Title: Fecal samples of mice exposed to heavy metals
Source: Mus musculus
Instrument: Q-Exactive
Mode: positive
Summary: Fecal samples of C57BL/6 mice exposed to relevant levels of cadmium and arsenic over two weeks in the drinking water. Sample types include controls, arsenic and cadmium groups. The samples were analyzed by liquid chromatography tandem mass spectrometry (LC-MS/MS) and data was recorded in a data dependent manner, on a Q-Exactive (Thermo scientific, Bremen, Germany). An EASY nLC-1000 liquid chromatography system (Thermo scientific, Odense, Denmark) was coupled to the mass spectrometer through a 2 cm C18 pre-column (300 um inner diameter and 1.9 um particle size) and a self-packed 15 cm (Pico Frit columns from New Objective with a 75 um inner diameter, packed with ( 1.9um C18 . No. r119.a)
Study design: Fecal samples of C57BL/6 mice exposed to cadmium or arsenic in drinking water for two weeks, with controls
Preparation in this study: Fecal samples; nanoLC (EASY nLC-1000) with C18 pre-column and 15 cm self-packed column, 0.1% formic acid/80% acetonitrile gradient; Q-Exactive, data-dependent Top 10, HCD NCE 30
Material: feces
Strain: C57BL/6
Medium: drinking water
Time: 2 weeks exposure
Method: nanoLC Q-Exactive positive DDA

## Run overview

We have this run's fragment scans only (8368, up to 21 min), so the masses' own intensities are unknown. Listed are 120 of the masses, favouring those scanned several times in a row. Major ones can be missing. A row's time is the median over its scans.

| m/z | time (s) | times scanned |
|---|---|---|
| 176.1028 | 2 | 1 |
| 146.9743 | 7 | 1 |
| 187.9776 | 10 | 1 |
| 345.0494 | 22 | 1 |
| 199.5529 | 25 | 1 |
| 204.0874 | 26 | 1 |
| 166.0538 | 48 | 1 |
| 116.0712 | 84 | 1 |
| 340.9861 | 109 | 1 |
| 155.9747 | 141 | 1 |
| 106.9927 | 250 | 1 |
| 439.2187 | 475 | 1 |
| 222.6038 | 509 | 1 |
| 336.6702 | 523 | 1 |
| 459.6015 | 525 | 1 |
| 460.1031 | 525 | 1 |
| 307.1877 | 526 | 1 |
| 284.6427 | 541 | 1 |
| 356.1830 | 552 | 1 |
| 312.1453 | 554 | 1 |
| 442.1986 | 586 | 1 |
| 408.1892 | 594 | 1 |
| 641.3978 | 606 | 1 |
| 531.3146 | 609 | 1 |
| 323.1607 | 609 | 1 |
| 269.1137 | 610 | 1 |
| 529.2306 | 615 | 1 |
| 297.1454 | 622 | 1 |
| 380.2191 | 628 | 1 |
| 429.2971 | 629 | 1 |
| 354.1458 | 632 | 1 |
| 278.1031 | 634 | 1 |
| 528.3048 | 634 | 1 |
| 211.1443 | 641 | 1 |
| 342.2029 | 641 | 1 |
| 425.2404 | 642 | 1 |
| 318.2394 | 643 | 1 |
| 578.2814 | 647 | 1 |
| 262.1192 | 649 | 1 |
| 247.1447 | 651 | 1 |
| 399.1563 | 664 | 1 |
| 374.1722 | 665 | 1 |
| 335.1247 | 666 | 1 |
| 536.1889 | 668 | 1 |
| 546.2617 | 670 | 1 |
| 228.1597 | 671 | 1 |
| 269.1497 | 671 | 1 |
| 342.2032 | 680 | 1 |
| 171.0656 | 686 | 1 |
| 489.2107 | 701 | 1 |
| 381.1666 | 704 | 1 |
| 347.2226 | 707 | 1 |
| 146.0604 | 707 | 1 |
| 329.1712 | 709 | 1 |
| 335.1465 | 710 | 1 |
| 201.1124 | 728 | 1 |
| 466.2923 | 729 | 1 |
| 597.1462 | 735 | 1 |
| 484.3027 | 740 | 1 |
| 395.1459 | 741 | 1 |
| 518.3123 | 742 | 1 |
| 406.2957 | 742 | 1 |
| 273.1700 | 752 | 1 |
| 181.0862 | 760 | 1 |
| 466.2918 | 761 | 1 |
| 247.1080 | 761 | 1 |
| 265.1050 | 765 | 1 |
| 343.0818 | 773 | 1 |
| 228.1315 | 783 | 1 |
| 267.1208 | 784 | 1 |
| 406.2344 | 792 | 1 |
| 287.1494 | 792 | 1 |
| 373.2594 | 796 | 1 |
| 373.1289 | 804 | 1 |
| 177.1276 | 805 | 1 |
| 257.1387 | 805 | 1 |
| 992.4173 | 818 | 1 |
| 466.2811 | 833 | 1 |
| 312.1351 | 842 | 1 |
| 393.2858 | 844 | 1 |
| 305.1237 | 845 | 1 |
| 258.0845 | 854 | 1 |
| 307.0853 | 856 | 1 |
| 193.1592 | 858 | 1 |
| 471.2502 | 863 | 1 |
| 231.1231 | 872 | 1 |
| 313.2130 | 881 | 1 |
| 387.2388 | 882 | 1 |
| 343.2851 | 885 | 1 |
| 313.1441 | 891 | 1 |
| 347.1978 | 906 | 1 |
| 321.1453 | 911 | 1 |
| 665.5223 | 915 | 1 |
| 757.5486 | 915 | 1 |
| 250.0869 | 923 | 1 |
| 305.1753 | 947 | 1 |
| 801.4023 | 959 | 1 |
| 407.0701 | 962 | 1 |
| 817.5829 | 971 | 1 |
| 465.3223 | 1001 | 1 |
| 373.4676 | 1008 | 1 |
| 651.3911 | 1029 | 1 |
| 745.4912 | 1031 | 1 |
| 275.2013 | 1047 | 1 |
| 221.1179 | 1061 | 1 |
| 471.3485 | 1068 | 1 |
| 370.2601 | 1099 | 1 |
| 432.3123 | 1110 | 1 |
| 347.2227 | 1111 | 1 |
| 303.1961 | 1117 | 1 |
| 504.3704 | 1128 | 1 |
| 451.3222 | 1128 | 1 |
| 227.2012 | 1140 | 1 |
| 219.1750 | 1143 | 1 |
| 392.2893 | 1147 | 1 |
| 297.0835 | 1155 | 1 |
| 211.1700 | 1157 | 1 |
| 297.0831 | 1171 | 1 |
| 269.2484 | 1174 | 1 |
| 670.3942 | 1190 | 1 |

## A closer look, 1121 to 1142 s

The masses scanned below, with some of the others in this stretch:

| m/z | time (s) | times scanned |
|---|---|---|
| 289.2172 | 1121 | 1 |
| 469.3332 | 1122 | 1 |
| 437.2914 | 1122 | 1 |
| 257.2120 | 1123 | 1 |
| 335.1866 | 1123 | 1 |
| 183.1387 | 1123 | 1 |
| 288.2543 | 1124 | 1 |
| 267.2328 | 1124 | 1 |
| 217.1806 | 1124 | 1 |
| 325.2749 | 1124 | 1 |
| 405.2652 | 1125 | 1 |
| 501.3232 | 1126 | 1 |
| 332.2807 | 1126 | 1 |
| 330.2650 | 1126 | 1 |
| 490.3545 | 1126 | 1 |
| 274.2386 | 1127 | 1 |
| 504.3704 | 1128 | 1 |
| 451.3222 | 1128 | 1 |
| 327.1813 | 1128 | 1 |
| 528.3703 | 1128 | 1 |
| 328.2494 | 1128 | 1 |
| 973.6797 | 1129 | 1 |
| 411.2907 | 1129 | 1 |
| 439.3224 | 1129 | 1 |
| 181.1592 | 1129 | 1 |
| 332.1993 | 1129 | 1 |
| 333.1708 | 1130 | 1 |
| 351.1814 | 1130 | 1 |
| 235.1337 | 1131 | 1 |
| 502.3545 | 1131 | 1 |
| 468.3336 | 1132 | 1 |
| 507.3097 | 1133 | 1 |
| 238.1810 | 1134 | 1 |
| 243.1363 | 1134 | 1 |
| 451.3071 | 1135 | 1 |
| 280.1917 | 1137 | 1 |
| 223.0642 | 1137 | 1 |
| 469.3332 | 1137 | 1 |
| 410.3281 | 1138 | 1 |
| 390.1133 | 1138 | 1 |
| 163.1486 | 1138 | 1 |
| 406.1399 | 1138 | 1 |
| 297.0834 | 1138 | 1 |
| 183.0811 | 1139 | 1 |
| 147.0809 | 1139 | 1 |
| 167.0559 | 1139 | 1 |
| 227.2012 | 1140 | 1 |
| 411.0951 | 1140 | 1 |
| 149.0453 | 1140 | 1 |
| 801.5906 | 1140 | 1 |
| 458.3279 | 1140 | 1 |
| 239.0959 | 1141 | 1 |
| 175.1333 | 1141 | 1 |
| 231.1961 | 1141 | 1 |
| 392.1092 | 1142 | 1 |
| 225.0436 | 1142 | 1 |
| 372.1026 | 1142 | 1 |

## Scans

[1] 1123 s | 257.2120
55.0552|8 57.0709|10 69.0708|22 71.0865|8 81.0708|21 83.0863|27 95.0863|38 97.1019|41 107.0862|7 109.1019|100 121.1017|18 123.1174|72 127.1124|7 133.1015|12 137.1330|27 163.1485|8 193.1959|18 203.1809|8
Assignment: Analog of FA 16:1; mass difference +1.9793, +O -CH2. So [M+H]+ of C15H28O3. Treat the relationship as a lead only.
Annotated peaks:
  163.1485 = C12H19+
  137.1330 = C10H17+ (loss of C5H12O3)
  127.1124 = C8H15O+ (loss of C7H14O2)
  123.1174 = C9H15+ (loss of C6H14O3)
  121.1017 = C9H13+
  109.1019 = C8H13+ (loss of C7H16O3)
  107.0862 = C8H11+
  97.1019 = C7H13+ (loss of C8H16O3)
  95.0863 = C7H11+ (loss of C8H18O3)
  83.0863 = C6H11+ (loss of C9H18O3)
  81.0708 = C6H9+ (loss of C9H20O3)
  71.0865 = C5H11+ (loss of C10H18O3)
  69.0708 = C5H9+ (loss of C10H20O3)
  57.0709 = C4H9+
  55.0552 = C4H7+

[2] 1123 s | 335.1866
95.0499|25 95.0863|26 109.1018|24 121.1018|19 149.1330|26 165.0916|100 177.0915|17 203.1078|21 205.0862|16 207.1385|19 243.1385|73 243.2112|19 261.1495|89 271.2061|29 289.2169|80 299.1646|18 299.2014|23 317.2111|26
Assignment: Likely formula C19H26O5 ([M+H]+, ion C19H27O5+).
Annotated peaks:
  299.1646 = C19H23O3+ (loss of 2 H2O)
  261.1495 = C16H21O3+ (loss of C3H6O2)
  243.1385 = C16H19O2+ (loss of C3H8O3)
  207.1385 = C13H19O2+ (loss of C6H8O3)
  205.0862 = C12H13O3+ (loss of C7H14O2)
  203.1078 = C13H15O2+ (loss of C6H12O3)
  177.0915 = C11H13O2+ (loss of C8H14O3)
  165.0916 = C10H13O2+ (loss of C9H14O3)
  149.1330 = C11H17+ (loss of C8H10O5)
  121.1018 = C9H13+
  109.1018 = C8H13+
  95.0863 = C7H11+
  95.0499 = C6H7O+
Chance of each structure for C19H26O5 [M+H]+:
  Cc1c(C)c2c(c(C)c1O)CCC(C)(CCC(=O)C(C)C(=O)O)O2 (in silico) (14%)
  C=C(CC(=O)Oc1c(C)c(C)c2c(c1C)CCC(C)(CC)O2)OO (5%)
  none of these (81%)

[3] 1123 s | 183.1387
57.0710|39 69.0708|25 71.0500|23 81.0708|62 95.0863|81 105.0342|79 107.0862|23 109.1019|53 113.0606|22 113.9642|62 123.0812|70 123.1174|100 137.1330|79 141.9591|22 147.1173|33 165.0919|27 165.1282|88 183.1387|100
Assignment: Likely formula C11H18O2 ([M+H]+, ion C11H19O2+).
Annotated peaks:
  183.1387 = C11H19O2+ precursor
  165.1282 = C11H17O+ (loss of H2O)
  147.1173 = C11H15+ (loss of 2 H2O)
  137.1330 = C10H17+ (loss of CH2O2)
  123.1174 = C9H15+ (loss of C2H4O2)
  123.0812 = C8H11O+ (loss of C3H8O)
  113.0606 = C6H9O2+ (loss of C5H10)
  109.1019 = C8H13+ (loss of C3H6O2)
  107.0862 = C8H11+ (loss of C3H8O2)
  95.0863 = C7H11+ (loss of C4H8O2)
  81.0708 = C6H9+ (loss of C5H10O2)
  71.0500 = C4H7O+ (loss of C7H12O)
  69.0708 = C5H9+ (loss of C6H10O2)
  57.0710 = C4H9+ (loss of C7H10O2)

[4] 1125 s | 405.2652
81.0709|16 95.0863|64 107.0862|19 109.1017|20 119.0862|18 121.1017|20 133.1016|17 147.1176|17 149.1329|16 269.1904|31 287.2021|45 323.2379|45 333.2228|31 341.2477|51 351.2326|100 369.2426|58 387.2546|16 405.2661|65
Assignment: Likely formula C24H36O5 ([M+H]+, ion C24H37O5+).
Annotated peaks:
  405.2661 = C24H37O5+ precursor
  387.2546 = C24H35O4+ (loss of H2O)
  351.2326 = C24H31O2+ (loss of 3 H2O)
  333.2228 = C24H29O+
  323.2379 = C23H31O+
  287.2021 = C19H27O2+ (loss of C5H10O3)
  269.1904 = C19H25O+ (loss of C5H12O4)
  149.1329 = C11H17+
  147.1176 = C11H15+
  133.1016 = C10H13+
  121.1017 = C9H13+
  119.0862 = C9H11+
  109.1017 = C8H13+
  107.0862 = C8H11+
  95.0863 = C7H11+
  81.0709 = C6H9+
Chance of each structure for C24H36O5 [M+H]+:
  CC(C=CC(=O)O)C1CCC2C3C(O)C(=O)C4CC(O)CCC4(C)C3CCC12C (in silico) (10%)
  CC(C=CC(=O)O)C1CCC2C3CC(=O)C4CC(O)C(O)CC4(C)C3CCC12C (in silico) (4%)
  3alpha-Hydroxy-1,7-dioxo-5beta-cholan-24-oic Acid, CC(CCC(=O)O)C1CCC2C3C(=O)CC4CC(O)CC(=O)C4(C)C3CCC12C (4%)
  none of these (82%)

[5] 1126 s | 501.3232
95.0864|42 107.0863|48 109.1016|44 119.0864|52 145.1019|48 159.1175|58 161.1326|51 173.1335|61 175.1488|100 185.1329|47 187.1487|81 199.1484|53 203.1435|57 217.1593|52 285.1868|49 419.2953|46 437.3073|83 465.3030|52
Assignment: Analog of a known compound (CC1CCC2(C(=O)O)CCC3(C)C(=CCC4C5(C)C(O)C(O)C(O)C(C)(C)C5CCC43C)C2C1(C)O); mass difference -4.0313, -H4. So [M+H]+ of C30H44O6. The link is tentative.
Annotated peaks:
  465.3030 = C30H41O4+ (loss of 2 H2O)
  437.3073 = C29H41O3+ (loss of CH2O2 + H2O)
  419.2953 = C29H39O2+
  217.1593 = C15H21O+
  203.1435 = C14H19O+
  199.1484 = C15H19+
  187.1487 = C14H19+
  185.1329 = C14H17+
  175.1488 = C13H19+
  173.1335 = C13H17+
  161.1326 = C12H17+
  159.1175 = C12H15+
  145.1019 = C11H13+
  119.0864 = C9H11+
  107.0863 = C8H11+
  95.0864 = C7H11+

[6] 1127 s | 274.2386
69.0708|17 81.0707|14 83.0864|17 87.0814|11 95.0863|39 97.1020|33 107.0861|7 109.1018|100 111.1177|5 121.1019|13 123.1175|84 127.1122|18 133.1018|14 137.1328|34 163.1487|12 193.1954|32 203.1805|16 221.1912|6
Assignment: Appears at about the same time as scan 1, and the two masses fit one molecule, C15H28O3, as [M+H]+ there and [M+NH4]+ here. So this ion is probably C15H32NO3+.
Annotated peaks:
  221.1912 = C15H25O+ (loss of 2 H2O + NH3)
  203.1805 = C15H23+
  193.1954 = C14H25+
  163.1487 = C12H19+
  137.1328 = C10H17+
  133.1018 = C10H13+
  127.1122 = C8H15O+ (loss of C7H17NO2)
  123.1175 = C9H15+
  121.1019 = C9H13+
  111.1177 = C8H15+ (loss of C7H17NO3)
  109.1018 = C8H13+
  107.0861 = C8H11+
  97.1020 = C7H13+ (loss of C8H19NO3)
  95.0863 = C7H11+
  87.0814 = C5H11O+ (loss of C10H21NO2)
  83.0864 = C6H11+ (loss of C9H21NO3)
  81.0707 = C6H9+
  69.0708 = C5H9+

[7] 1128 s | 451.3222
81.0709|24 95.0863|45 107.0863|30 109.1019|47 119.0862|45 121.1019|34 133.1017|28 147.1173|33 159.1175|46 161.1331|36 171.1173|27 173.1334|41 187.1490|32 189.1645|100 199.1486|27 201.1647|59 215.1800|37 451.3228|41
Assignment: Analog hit: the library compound | CC(=CCCC(C)C1CCC2(C)C3=CCC4C(C)(C)C(=O)CCC4(C)C3CCC12C)C(=O)O | [M+H]+ | delta -4.0313 | -H4. So [M+H]+ of C30H42O3. Reads as four fewer hydrogens (two more double bonds or rings). Treat the relationship as a lead only.
Annotated peaks:
  451.3228 = C30H43O3+ precursor
  215.1800 = C16H23+
  201.1647 = C15H21+
  199.1486 = C15H19+
  189.1645 = C14H21+
  187.1490 = C14H19+
  173.1334 = C13H17+
  171.1173 = C13H15+
  161.1331 = C12H17+
  159.1175 = C12H15+
  147.1173 = C11H15+
  133.1017 = C10H13+
  121.1019 = C9H13+
  119.0862 = C9H11+
  109.1019 = C8H13+
  107.0863 = C8H11+
  95.0863 = C7H11+
  81.0709 = C6H9+

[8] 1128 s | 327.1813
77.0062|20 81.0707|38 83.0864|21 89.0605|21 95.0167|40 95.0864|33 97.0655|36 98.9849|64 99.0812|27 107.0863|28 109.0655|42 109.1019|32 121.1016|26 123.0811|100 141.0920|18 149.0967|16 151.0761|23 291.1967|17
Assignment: Small ions: 141.0920 C8H13O2+, 123.0811 C8H11O+, 121.1016 C9H13+, 109.1019 C8H13+, 109.0655 C7H9O+, 107.0863 C8H11+, 99.0812 C6H11O+, 97.0655 C6H9O+, 95.0864 C7H11+, 89.0605 C4H9O2+, 83.0864 C6H11+, 81.0707 C6H9+.

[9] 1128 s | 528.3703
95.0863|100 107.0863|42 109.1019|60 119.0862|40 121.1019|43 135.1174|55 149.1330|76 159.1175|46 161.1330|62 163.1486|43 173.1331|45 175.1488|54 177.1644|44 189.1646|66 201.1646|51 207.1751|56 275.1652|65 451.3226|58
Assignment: Likely formula C32H46O5 ([M+NH4]+, ion C32H50NO5+).
Annotated peaks:
  451.3226 = C30H43O3+ (loss of C2H7NO2)
  275.1652 = C17H23O3+
  207.1751 = C14H23O+
  201.1646 = C15H21+
  189.1646 = C14H21+
  177.1644 = C13H21+
  175.1488 = C13H19+
  173.1331 = C13H17+
  163.1486 = C12H19+
  161.1330 = C12H17+
  159.1175 = C12H15+
  149.1330 = C11H17+
  135.1174 = C10H15+
  121.1019 = C9H13+
  119.0862 = C9H11+
  109.1019 = C8H13+
  107.0863 = C8H11+
  95.0863 = C7H11+

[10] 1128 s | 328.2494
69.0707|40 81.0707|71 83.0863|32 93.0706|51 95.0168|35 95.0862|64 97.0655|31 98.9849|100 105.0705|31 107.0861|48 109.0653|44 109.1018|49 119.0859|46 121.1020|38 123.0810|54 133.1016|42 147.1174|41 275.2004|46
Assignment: Likely formula C18H30O4 ([M+NH4]+, ion C18H34NO4+).
Annotated peaks:
  147.1174 = C11H15+
  133.1016 = C10H13+
  123.0810 = C8H11O+
  121.1020 = C9H13+
  119.0859 = C9H11+
  109.1018 = C8H13+
  109.0653 = C7H9O+
  107.0861 = C8H11+
  105.0705 = C8H9+
  97.0655 = C6H9O+
  95.0862 = C7H11+
  93.0706 = C7H9+
  83.0863 = C6H11+
  81.0707 = C6H9+
  69.0707 = C5H9+

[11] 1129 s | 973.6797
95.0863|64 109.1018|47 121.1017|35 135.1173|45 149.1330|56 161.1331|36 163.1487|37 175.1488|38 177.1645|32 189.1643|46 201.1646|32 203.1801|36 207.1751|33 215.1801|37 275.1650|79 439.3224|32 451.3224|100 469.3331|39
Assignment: Composition C60H93O10+; not identified further.
Annotated peaks:
  469.3331 = C30H45O4+
  451.3224 = C30H43O3+
  439.3224 = C29H43O3+
  275.1650 = C17H23O3+
  215.1801 = C16H23+
  207.1751 = C14H23O+
  203.1801 = C15H23+
  201.1646 = C15H21+
  189.1643 = C14H21+
  177.1645 = C13H21+
  175.1488 = C13H19+
  163.1487 = C12H19+
  161.1331 = C12H17+
  149.1330 = C11H17+
  135.1173 = C10H15+
  121.1017 = C9H13+
  109.1018 = C8H13+
  95.0863 = C7H11+

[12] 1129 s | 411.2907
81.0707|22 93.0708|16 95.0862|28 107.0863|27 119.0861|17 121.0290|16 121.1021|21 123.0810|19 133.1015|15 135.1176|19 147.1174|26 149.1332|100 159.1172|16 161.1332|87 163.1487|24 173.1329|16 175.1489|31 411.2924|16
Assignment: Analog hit: enoxolone | CC1(C(=O)O)CCC2(C)CCC3(C)C(=CC(=O)C4C5(C)CCC(O)C(C)(C)C5CCC43C)C2C1 | [M+H-H2O]+ | delta -42.0470 | -C3H6. That gives C27H39O3+. Treat the relationship as a lead only.
Annotated peaks:
  411.2924 = C27H39O3+ precursor
  175.1489 = C13H19+
  173.1329 = C13H17+
  163.1487 = C12H19+
  161.1332 = C12H17+
  159.1172 = C12H15+
  149.1332 = C11H17+
  147.1174 = C11H15+
  135.1176 = C10H15+
  133.1015 = C10H13+
  121.1021 = C9H13+
  119.0861 = C9H11+
  107.0863 = C8H11+
  95.0862 = C7H11+
  93.0708 = C7H9+
  81.0707 = C6H9+

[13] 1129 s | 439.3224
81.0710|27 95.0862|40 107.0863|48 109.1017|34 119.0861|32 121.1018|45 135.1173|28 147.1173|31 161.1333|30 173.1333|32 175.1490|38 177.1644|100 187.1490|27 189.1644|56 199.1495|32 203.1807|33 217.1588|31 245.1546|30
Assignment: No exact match. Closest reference: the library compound, CC(=CCCC(C)C1CCC2(C)C3=CCC4C(C)(C)C(=O)CCC4(C)C3CCC12C)C(=O)O ([M+H]+ 455.3520), shifted by -16.0313 (-CH4). Likely C29H42O3, observed as [M+H]+. The link is tentative.
Annotated peaks:
  203.1807 = C15H23+
  199.1495 = C15H19+
  189.1644 = C14H21+
  187.1490 = C14H19+
  175.1490 = C13H19+
  173.1333 = C13H17+
  161.1333 = C12H17+
  147.1173 = C11H15+
  135.1173 = C10H15+
  121.1018 = C9H13+
  119.0861 = C9H11+
  109.1017 = C8H13+
  107.0863 = C8H11+
  95.0862 = C7H11+
  81.0710 = C6H9+

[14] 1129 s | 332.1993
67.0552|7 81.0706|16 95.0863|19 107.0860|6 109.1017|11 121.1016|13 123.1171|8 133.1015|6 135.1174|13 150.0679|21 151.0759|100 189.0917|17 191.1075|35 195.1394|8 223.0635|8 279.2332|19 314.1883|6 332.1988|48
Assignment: Small ions: 135.1174 C10H15+, 133.1015 C10H13+, 123.1171 C9H15+, 121.1016 C9H13+, 109.1017 C8H13+, 107.0860 C8H11+, 95.0863 C7H11+, 81.0706 C6H9+, 67.0552 C5H7+. Ranked ion formulas (unconfirmed): C18H26N3O3+ 0.45.

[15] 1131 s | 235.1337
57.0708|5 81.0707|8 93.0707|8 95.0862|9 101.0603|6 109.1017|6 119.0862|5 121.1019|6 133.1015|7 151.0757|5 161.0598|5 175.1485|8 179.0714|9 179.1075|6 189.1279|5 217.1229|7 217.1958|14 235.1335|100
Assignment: Composition C14H19O3+; not identified further.
Annotated peaks:
  235.1335 = C14H19O3+ precursor
  217.1229 = C14H17O2+ (loss of H2O)
  189.1279 = C13H17O+ (loss of CH2O2)
  179.1075 = C11H15O2+ (loss of C3H4O)
  179.0714 = C10H11O3+ (loss of C4H8)
  161.0598 = C10H9O2+ (loss of C4H10O)
  151.0757 = C9H11O2+ (loss of C5H8O)
  133.1015 = C10H13+ (loss of C4H6O3)
  121.1019 = C9H13+ (loss of C5H6O3)
  119.0862 = C9H11+ (loss of C5H8O3)
  109.1017 = C8H13+ (loss of C6H6O3)
  101.0603 = C5H9O2+ (loss of C9H10O)
  95.0862 = C7H11+ (loss of C7H8O3)
  93.0707 = C7H9+ (loss of C7H10O3)
  81.0707 = C6H9+ (loss of C8H10O3)
  57.0708 = C4H9+ (loss of C10H10O3)

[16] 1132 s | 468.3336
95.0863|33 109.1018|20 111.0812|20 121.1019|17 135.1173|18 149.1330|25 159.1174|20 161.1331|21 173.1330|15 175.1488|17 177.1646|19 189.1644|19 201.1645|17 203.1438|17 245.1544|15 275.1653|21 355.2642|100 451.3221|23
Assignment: Tentative composition C26H46NO6+.
Annotated peaks:
  355.2642 = C24H35O2+
  245.1544 = C16H21O2+
  203.1438 = C14H19O+
  201.1645 = C15H21+
  189.1644 = C14H21+
  177.1646 = C13H21+
  175.1488 = C13H19+
  173.1330 = C13H17+
  161.1331 = C12H17+
  159.1174 = C12H15+
  149.1330 = C11H17+
  135.1173 = C10H15+
  121.1019 = C9H13+
  111.0812 = C7H11O+
  109.1018 = C8H13+
  95.0863 = C7H11+

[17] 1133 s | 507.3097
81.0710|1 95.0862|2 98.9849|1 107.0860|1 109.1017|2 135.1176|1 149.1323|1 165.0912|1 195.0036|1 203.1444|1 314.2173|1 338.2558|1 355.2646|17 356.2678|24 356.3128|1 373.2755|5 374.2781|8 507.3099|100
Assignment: Composition C30H44NaO5+; not identified further. Another ion of the same compound would help confirm this.

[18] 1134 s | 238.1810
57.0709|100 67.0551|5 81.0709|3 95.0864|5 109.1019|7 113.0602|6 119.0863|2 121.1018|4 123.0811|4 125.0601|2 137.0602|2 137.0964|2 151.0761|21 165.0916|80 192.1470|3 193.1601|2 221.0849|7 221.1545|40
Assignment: Composition C14H24NO2+; not identified further.
Annotated peaks:
  221.1545 = C14H21O2+ (loss of NH3)
  165.0916 = C10H13O2+ (loss of C4H11N)
  151.0761 = C9H11O2+ (loss of C5H13N)
  123.0811 = C8H11O+ (loss of C6H13NO)
  113.0602 = C6H9O2+ (loss of C8H15N)
  109.1019 = C8H13+ (loss of C6H11NO2)
  95.0864 = C7H11+ (loss of C7H13NO2)
  67.0551 = C5H7+ (loss of C9H17NO2)
  57.0709 = C4H9+ (loss of C10H15NO2)
Chance of each structure for C14H20O2 [M+NH4]+:
  2,6-Di-tert-butyl-1,4-benzoquinone, CC(C)(C)C1=CC(=O)C=C(C(C)(C)C)C1=O (30%)
  CC(C)(C)C1=CC(=O)C(C(C)(C)C)=CC1=O (12%)
  none of these (58%)

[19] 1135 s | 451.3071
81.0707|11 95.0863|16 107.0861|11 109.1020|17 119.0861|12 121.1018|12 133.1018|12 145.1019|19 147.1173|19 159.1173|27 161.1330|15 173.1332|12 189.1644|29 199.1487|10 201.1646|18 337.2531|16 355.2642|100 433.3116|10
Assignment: Likely formula C26H42O6 ([M+H]+, ion C26H43O6+).
Annotated peaks:
  355.2642 = C24H35O2+
  337.2531 = C24H33O+
  201.1646 = C15H21+
  199.1487 = C15H19+
  189.1644 = C14H21+
  173.1332 = C13H17+
  161.1330 = C12H17+
  159.1173 = C12H15+
  147.1173 = C11H15+
  145.1019 = C11H13+
  133.1018 = C10H13+
  121.1018 = C9H13+
  119.0861 = C9H11+
  109.1020 = C8H13+
  107.0861 = C8H11+
  95.0863 = C7H11+
  81.0707 = C6H9+

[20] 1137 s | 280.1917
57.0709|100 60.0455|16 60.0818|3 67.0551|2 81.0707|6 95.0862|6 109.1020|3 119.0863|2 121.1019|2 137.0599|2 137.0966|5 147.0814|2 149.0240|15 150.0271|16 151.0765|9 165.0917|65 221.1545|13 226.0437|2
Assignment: Composition C16H26NO3+; not identified further.
Annotated peaks:
  221.1545 = C14H21O2+ (loss of C2H5NO)
  165.0917 = C10H13O2+ (loss of C6H13NO)
  151.0765 = C9H11O2+ (loss of C7H15NO)
  149.0240 = C8H5O3+
  137.0966 = C9H13O+ (loss of C7H13NO2)
  95.0862 = C7H11+ (loss of C9H15NO3)
  81.0707 = C6H9+ (loss of C10H17NO3)
  60.0455 = C2H6NO+
  57.0709 = C4H9+

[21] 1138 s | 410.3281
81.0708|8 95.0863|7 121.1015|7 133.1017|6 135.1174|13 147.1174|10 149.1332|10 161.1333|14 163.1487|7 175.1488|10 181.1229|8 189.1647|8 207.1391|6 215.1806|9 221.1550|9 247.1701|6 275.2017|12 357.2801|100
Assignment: Likely Deoxycholic acid, CC(CCC(=O)O)C1CCC2C3CCC4CC(O)CCC4(C)C3CC(O)C12C or a close isomer (C24H40O4, [M+NH4]+).
Annotated peaks:
  357.2801 = C24H37O2+ (loss of 2 H2O + NH3)
  221.1550 = C14H21O2+ (loss of C10H23NO2)
  215.1806 = C16H23+
  207.1391 = C13H19O2+
  189.1647 = C14H21+
  181.1229 = C11H17O2+
  175.1488 = C13H19+
  163.1487 = C12H19+
  161.1333 = C12H17+
  149.1332 = C11H17+
  147.1174 = C11H15+
  135.1174 = C10H15+
  133.1017 = C10H13+
  121.1015 = C9H13+
  95.0863 = C7H11+
  81.0708 = C6H9+
Chance of each structure for C24H40O4 [M+NH4]+:
  Deoxycholic acid, CC(CCC(=O)O)C1CCC2C3CCC4CC(O)CCC4(C)C3CC(O)C12C (41%)
  Hyodeoxycholic acid, CC(CCC(=O)O)C1CCC2C3CC(O)C4CC(O)CCC4(C)C3CCC12C (8%)
  ChenoDeoxyCholic acid, CC(CCC(=O)O)C1CCC2C3C(O)CC4CC(O)CCC4(C)C3CCC12C (8%)
  CC(CCC(=O)O)C1CCC2C3CCC4CC(O)CCC4(C)C3C(O)CC12C (4%)
  11beta,12beta-Dihydroxy-5beta-cholan-24-oic Acid, CC(CCC(=O)O)C1CCC2C3CCC4CCCCC4(C)C3C(O)C(O)C12C (4%)
  none of these (35%)

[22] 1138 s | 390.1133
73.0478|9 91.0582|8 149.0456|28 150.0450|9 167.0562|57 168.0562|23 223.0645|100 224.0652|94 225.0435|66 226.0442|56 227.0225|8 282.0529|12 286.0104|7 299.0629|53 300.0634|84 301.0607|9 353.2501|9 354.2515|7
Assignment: Likely siloxane background ion.

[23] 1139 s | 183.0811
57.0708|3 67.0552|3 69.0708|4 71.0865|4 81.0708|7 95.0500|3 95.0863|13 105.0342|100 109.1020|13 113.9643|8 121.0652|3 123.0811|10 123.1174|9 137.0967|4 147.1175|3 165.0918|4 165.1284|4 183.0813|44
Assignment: Likely Benzophenone, O=C(c1ccccc1)c1ccccc1 (C13H10O, [M+H]+).
Annotated peaks:
  183.0813 = C13H11O+ precursor
  105.0342 = C7H5O+ benzoyl
Chance of each structure for C13H10O [M+H]+:
  Benzophenone, O=C(c1ccccc1)c1ccccc1 (72%)
  none of these (28%)

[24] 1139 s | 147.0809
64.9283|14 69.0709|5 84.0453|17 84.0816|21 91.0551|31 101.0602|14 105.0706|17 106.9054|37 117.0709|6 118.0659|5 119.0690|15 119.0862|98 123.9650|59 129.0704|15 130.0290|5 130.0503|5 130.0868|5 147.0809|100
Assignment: Losses from the precursor: H2O to 129.0704, CO to 119.0862, C2H2O to 105.0706. Small ions: 129.0704 C10H9+, 119.0862 C9H11+, 118.0659 C8H8N+, 117.0709 C9H9+, 105.0706 C8H9+, 91.0551 C7H7+, 84.0816 C5H10N+, 69.0709 C5H9+.

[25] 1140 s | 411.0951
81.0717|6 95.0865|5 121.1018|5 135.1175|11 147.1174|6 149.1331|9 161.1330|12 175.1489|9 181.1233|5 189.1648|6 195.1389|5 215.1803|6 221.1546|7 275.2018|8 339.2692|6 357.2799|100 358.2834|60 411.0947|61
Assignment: Small ions: 161.1330 C12H17+, 149.1331 C11H17+, 147.1174 C11H15+, 135.1175 C10H15+, 121.1018 C9H13+.

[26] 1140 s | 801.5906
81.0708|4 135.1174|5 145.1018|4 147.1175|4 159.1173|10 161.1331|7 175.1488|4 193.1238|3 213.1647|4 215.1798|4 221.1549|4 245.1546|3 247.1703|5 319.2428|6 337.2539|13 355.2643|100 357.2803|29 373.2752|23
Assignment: Small ions: 161.1331 C12H17+, 159.1173 C12H15+, 135.1174 C10H15+.

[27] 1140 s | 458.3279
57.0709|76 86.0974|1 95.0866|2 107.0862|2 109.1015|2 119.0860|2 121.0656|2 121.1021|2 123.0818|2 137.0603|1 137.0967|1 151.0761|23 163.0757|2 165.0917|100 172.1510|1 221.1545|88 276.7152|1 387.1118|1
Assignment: Tentative composition C28H44NO4+.
Annotated peaks:
  221.1545 = C14H21O2+
  165.0917 = C10H13O2+
  151.0761 = C9H11O2+
  57.0709 = C4H9+

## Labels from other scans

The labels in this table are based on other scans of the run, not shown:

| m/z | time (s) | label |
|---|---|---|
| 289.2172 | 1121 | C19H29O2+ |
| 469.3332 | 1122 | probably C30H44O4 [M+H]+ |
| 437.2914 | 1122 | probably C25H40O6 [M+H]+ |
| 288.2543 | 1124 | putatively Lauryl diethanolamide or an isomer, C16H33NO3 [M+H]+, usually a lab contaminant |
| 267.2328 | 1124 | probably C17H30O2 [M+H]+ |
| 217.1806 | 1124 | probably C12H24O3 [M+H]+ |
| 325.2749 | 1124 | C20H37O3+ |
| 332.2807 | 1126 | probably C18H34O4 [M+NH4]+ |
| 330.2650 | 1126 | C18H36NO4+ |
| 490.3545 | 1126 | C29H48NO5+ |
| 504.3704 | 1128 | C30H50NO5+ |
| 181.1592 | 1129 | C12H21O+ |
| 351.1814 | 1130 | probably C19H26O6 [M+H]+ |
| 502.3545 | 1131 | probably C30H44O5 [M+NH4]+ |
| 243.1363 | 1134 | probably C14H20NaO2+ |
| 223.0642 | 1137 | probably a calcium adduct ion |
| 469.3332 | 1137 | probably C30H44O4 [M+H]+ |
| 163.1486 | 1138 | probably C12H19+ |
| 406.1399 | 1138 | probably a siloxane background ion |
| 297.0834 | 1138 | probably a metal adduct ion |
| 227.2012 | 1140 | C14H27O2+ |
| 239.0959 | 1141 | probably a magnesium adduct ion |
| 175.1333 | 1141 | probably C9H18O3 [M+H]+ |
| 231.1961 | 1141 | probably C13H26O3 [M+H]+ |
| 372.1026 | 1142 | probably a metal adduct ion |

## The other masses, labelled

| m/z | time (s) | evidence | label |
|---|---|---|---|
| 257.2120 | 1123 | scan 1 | probably C15H28O3 [M+H]+ |
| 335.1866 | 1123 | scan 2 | probably C19H26O5 [M+H]+ |
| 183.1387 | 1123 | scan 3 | probably C11H18O2 [M+H]+ |
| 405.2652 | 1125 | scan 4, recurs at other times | probably C24H36O5 [M+H]+ (perhaps background, or a peak's tail) |
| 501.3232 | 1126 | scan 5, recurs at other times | probably C30H44O6 [M+H]+ (perhaps background, or a peak's tail) |
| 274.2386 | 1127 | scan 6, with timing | probably [M+NH4]+ of the molecule that gives 257.2120 (C15H28O3) |
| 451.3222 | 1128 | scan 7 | probably C30H42O3 [M+H]+ |
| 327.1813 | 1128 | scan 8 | unknown |
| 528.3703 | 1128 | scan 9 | probably C32H46O5 [M+NH4]+ |
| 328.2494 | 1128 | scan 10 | probably C18H30O4 [M+NH4]+ |
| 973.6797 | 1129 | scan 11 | C60H93O10+ |
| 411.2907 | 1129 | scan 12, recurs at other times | C27H39O3+ (perhaps background, or a peak's tail) |
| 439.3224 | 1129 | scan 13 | probably C29H42O3 [M+H]+ |
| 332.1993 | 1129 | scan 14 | unknown |
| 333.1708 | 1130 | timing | probably [M+H-H2O]+ of the molecule that gives 351.1814 (C19H26O6) |
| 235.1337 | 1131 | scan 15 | C14H19O3+ |
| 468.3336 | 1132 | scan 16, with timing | probably [M+NH4]+ of the molecule that gives 451.3071 (C26H42O6) |
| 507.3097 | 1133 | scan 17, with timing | probably [M+Na]+ of the molecule that gives 502.3545 (C30H44O5) |
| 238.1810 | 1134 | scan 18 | C14H24NO2+ |
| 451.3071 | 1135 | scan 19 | probably C26H42O6 [M+H]+ |
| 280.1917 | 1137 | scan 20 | C16H26NO3+ |
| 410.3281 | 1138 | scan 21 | likely Deoxycholic acid or an isomer, C24H40O4 [M+NH4]+ |
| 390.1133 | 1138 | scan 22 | probably a siloxane background ion |
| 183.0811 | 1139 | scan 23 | likely Benzophenone, C13H10O [M+H]+, usually a lab contaminant |
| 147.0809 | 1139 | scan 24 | unknown |
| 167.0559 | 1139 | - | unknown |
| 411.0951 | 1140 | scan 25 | unknown |
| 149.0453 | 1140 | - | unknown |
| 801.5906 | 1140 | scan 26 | unknown |
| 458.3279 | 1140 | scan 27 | tentatively C28H44NO4+ |
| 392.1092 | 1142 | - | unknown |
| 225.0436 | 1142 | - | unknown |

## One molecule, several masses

- At 1123 s, 2 masses probably come from one molecule, C15H28O3: 257.2120 [M+H]+ and 274.2386 [M+NH4]+.
- At 1130 s, 2 masses probably come from one molecule, C19H26O6: 351.1814 [M+H]+ and 333.1708 [M+H-H2O]+.
- At 1131 s, 2 masses probably come from one molecule, C30H44O5: 502.3545 [M+NH4]+ and 507.3097 [M+Na]+.
- At 1135 s, 2 masses probably come from one molecule, C26H42O6: 451.3071 [M+H]+ and 468.3336 [M+NH4]+.